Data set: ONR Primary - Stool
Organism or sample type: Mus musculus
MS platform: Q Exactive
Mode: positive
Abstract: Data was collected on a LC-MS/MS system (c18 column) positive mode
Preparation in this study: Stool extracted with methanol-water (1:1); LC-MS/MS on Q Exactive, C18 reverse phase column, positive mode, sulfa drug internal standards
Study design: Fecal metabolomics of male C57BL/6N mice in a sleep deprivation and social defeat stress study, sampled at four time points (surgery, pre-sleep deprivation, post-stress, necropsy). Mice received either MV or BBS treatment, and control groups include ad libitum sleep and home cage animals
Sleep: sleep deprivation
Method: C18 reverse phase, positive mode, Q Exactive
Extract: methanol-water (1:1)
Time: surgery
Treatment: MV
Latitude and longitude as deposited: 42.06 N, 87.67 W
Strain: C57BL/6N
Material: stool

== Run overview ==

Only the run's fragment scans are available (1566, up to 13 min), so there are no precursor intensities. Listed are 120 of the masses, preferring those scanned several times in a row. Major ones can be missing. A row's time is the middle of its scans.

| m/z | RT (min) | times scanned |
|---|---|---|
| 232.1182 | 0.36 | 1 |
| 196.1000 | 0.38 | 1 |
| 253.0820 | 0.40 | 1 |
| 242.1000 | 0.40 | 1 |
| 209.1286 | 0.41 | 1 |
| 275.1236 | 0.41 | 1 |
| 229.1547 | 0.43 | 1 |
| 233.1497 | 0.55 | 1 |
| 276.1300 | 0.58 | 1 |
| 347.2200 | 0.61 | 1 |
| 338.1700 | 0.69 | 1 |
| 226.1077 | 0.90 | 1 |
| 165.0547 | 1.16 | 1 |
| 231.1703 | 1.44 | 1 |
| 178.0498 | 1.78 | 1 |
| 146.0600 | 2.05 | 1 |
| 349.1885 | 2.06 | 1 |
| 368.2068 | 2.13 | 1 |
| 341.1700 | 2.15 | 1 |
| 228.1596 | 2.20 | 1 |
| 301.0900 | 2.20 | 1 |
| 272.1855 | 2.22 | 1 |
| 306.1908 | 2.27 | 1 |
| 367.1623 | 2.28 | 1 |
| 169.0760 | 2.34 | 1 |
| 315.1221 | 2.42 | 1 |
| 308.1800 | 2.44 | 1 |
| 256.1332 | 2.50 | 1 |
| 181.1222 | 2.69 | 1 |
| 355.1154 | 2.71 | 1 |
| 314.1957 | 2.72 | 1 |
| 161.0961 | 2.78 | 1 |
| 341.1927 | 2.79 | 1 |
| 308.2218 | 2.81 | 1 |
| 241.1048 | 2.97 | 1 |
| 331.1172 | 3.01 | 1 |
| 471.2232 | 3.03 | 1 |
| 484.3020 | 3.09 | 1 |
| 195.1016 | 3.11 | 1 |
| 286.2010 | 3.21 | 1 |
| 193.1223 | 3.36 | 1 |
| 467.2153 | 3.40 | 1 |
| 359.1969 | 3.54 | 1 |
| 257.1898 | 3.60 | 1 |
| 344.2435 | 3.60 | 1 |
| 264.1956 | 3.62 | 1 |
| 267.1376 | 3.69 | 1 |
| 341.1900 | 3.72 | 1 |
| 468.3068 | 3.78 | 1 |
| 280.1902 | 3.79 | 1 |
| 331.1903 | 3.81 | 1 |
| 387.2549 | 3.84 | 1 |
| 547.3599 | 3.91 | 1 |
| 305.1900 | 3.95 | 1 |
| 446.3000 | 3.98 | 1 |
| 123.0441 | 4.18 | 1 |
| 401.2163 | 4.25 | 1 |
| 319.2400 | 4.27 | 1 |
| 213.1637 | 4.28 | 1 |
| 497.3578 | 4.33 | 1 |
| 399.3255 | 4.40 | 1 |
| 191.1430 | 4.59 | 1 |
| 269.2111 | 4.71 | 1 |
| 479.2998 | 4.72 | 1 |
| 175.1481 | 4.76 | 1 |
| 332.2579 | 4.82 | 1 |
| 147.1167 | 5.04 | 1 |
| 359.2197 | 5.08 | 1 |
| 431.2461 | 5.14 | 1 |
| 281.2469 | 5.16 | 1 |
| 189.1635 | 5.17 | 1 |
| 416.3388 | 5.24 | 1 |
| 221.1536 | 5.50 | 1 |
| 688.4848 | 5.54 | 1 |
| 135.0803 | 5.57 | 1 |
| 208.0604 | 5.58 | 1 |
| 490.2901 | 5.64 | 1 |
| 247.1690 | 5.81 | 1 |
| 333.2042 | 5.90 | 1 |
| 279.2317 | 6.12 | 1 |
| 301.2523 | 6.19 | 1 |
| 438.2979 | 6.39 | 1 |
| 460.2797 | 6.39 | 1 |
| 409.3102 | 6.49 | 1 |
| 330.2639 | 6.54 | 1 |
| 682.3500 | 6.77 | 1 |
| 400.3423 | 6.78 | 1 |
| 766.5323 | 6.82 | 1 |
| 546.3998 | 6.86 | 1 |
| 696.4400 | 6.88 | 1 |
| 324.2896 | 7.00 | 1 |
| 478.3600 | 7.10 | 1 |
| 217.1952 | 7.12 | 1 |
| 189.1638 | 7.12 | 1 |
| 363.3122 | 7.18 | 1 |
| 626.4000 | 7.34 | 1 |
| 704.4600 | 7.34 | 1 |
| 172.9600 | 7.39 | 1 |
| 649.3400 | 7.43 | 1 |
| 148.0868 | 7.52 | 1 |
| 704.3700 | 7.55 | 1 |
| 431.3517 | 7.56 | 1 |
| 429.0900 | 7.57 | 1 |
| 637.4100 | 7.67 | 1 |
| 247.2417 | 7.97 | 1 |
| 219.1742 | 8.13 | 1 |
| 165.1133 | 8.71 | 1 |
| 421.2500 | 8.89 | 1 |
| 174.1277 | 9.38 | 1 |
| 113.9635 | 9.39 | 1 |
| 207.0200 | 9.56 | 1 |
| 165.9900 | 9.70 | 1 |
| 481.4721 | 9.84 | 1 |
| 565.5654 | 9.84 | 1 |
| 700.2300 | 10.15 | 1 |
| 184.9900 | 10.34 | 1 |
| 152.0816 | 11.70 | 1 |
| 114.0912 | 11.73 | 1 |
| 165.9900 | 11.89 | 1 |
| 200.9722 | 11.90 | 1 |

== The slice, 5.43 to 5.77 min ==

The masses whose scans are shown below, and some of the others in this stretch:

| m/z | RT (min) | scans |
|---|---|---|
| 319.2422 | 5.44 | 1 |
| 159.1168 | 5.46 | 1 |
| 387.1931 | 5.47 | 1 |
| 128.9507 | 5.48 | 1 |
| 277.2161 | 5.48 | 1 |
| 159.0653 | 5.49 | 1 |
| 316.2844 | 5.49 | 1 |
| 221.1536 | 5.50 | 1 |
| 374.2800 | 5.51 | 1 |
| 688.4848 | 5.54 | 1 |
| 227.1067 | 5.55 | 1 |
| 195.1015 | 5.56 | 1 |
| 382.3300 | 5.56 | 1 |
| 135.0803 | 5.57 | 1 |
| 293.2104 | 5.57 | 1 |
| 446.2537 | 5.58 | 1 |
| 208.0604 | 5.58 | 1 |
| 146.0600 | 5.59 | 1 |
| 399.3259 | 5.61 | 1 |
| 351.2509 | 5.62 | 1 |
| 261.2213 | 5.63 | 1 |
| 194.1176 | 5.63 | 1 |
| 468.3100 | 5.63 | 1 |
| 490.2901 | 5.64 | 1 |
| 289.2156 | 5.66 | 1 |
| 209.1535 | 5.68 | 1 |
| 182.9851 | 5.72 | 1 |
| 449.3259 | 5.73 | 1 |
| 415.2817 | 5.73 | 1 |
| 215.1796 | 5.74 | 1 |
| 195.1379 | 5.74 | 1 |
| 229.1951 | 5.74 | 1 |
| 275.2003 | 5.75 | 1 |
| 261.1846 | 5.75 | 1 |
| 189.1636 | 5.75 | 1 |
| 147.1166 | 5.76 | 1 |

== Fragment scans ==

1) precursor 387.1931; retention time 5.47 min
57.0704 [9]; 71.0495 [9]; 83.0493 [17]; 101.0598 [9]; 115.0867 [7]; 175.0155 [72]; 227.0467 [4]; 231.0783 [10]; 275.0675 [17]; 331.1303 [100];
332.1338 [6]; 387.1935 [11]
Best ion formula, uncertain: C21H27N2O5+. Confidence 0.75.

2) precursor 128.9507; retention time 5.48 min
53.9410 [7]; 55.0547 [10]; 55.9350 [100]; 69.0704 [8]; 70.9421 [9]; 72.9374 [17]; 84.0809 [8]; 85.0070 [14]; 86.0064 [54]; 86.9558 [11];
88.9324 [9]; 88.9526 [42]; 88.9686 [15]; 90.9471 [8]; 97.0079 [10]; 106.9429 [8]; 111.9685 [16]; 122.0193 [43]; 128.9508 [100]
Reads as inorganic or metal-containing ion. Confidence 0.80.

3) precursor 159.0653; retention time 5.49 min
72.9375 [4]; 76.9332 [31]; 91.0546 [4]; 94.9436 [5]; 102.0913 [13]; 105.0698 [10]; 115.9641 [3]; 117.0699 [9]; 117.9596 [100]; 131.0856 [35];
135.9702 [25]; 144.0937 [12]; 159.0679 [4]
Reads as inorganic or metal-containing ion. A better scan would help confirm this. Confidence 0.78.

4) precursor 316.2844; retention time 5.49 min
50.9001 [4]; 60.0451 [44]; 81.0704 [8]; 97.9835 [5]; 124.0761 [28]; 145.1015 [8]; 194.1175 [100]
Fragment formulas: 124.0761 C7H10NO+, 60.0451 C2H6NO+. Best ion formula, uncertain: C18H38NO3+. Some main peaks are unassigned, so the spectrum may be mixed.

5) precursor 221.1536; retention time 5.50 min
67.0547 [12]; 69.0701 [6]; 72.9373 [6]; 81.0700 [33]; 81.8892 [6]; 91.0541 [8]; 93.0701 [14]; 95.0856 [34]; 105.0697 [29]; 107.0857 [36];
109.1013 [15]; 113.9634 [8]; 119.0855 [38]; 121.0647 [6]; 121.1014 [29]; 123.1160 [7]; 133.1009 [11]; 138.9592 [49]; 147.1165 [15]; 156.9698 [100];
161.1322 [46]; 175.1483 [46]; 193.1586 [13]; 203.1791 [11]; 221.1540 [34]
Assigned ions: 175.1483 C13H19+, 161.1322 C12H17+, 119.0855 C9H11+. Likely formula C14H20O2 ([M+H]+, ion C14H21O2+). Confidence 0.86.

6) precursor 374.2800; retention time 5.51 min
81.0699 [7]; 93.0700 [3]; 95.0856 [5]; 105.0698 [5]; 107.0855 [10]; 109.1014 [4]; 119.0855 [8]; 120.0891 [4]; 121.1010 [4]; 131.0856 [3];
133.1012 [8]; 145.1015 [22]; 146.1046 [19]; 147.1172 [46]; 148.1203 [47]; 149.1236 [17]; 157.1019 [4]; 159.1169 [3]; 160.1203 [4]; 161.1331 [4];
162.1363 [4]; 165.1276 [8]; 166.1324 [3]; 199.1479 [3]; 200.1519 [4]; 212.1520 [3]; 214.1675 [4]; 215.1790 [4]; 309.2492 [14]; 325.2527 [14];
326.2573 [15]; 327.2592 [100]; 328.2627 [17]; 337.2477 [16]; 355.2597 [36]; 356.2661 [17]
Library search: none. Formula: undetermined. Low-mass fragments fit 165.1276 C11H17O+, 147.1172 C11H15+, 145.1015 C11H13+, 133.1012 C10H13+, 107.0855 C8H11+.

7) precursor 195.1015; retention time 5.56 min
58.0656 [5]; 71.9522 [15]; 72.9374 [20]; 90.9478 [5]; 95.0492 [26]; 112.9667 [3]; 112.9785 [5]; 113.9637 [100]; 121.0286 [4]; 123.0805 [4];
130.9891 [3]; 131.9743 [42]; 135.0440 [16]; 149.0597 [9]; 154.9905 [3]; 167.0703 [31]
Fragment formulas: 167.0703 C9H11O3+, 149.0597 C9H9O2+, 135.0440 C8H7O2+, 95.0492 C6H7O+. Likely formula C11H14O3 ([M+H]+, ion C11H15O3+). Some main peaks are unassigned, so the spectrum may be mixed.

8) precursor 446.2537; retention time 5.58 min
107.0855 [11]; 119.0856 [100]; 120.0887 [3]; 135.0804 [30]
Likely formula C25H32O6 ([M+NH4]+, ion C25H36NO6+). Confidence 0.89.
Possible structures for C25H32O6 [M+NH4]+ (probability):
0.13 Cc1ccc(C2OC(C(O)CO)C3OC(c4ccc(C)c(C)c4)OC(C)C3O2)cc1C
0.09 Cc1ccc(C2OC3COC(c4ccc(C(C)C)cc4)OC3C(C(O)CO)O2)cc1C
0.05 Cc1ccc(C2OCC3OC(c4ccc(C(C)C)cc4)OC(C(O)CO)C3O2)cc1C
0.73 other

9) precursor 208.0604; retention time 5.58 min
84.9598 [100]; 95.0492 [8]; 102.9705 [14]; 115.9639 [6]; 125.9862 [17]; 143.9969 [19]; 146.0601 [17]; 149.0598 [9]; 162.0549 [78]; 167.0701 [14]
Likely formula C10H9NO4 ([M+H]+, ion C10H10NO4+). Some main peaks are unassigned, so the spectrum may be mixed.

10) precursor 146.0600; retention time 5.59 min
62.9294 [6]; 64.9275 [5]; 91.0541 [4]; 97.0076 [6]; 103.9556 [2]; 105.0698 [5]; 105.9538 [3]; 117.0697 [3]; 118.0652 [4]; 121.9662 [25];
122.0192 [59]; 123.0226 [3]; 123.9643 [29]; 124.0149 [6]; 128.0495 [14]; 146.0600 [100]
Composition C9H8NO+; not identified further.

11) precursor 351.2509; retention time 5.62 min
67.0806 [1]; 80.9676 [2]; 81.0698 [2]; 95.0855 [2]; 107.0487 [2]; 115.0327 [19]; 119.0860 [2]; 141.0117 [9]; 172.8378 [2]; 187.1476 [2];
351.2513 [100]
Best ion formula, uncertain: C21H35O4+. A better scan would help confirm this.

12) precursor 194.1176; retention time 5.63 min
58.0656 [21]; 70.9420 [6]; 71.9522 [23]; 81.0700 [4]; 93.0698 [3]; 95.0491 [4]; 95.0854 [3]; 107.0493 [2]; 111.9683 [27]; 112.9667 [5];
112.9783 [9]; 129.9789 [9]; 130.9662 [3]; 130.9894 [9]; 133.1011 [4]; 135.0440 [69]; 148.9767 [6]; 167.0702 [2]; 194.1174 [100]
Likely formula C11H16NO2 ([M]+, ion C11H16NO2+). Confidence 0.79.
Possible structures for C11H16NO2 [M]+ (probability):
0.48 (4-carboxyphenyl)methyl-trimethylazanium, C[N+](C)(C)Cc1ccc(C(=O)O)cc1
0.03 (3-carboxyphenyl)methyl-trimethylazanium, C[N+](C)(C)Cc1cccc(C(=O)O)c1
0.49 other

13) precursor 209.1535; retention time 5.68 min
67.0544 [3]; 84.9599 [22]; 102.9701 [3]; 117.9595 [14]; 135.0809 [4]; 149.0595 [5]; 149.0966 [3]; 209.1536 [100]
Composition C13H21O2+; not identified further. A better scan would help confirm this.

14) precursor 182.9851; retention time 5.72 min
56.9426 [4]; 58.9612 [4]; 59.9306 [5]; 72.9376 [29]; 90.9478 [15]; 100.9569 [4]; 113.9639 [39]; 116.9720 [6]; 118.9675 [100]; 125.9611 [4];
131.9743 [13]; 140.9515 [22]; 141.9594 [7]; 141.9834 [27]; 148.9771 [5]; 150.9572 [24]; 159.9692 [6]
Reads as inorganic or metal-containing ion. Confidence 0.80.

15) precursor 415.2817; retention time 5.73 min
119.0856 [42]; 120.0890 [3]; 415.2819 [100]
Best ion formula, uncertain: C24H40NaO4+. Confidence 0.59.

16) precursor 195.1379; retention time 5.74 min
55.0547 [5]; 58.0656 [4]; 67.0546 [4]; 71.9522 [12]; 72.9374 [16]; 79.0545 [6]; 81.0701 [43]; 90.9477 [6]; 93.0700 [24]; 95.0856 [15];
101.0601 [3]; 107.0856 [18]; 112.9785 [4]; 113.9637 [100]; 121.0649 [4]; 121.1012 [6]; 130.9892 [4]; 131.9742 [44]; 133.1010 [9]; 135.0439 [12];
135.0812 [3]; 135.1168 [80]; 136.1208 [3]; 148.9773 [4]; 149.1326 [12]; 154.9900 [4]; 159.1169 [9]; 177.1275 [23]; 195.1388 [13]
Likely formula C12H18O2 ([M+H]+, ion C12H19O2+). Confidence 0.96. Likely class: Lactones.

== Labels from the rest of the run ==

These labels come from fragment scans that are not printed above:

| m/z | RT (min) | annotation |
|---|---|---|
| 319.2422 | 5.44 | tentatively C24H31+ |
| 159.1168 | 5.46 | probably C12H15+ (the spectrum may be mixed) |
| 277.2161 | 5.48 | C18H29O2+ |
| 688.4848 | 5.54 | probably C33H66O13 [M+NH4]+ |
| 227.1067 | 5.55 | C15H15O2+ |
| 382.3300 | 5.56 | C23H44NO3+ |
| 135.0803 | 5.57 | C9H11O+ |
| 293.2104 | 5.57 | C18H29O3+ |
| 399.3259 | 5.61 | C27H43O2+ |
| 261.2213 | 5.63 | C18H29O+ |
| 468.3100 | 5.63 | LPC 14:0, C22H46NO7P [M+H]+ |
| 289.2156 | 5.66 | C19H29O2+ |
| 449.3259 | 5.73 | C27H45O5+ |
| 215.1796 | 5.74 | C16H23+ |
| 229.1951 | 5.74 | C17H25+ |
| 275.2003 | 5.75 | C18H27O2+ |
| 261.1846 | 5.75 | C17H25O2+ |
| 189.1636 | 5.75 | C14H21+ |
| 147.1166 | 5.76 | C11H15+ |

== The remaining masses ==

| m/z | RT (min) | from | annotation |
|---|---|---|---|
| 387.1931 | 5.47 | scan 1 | tentatively C21H27N2O5+ |
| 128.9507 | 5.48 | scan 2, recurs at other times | probably an inorganic or metal-containing ion (perhaps background, or a peak's tail) |
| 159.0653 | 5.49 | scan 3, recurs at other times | probably an inorganic or metal-containing ion (perhaps background, or a peak's tail) |
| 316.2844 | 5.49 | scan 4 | tentatively C18H38NO3+ (the spectrum may be mixed) |
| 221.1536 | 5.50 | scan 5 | probably C14H20O2 [M+H]+ |
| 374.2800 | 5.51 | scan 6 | not assigned |
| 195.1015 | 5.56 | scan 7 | probably C11H14O3 [M+H]+ (the spectrum may be mixed) |
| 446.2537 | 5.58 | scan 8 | probably C25H32O6 [M+NH4]+ |
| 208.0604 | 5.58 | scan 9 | probably C10H9NO4 [M+H]+ (the spectrum may be mixed) |
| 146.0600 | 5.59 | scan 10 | probably C9H8NO+ |
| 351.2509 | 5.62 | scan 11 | tentatively C21H35O4+ |
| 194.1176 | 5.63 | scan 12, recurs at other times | probably C11H16NO2 [M]+ (perhaps background, or a peak's tail) |
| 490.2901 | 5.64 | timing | probably [M+Na]+ of the molecule that gives 468.3100 (LPC 14:0) |
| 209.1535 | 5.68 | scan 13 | probably C13H21O2+ |
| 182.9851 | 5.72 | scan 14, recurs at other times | probably an inorganic or metal-containing ion (perhaps background, or a peak's tail) |
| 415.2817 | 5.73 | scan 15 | tentatively C24H40NaO4+ |
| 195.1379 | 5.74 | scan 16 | probably C12H18O2 [M+H]+ |

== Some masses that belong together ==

- At 5.63 min, 2 masses probably come from one molecule, LPC 14:0 (C22H46NO7P): 468.3100 [M+H]+ and 490.2901 [M+Na]+.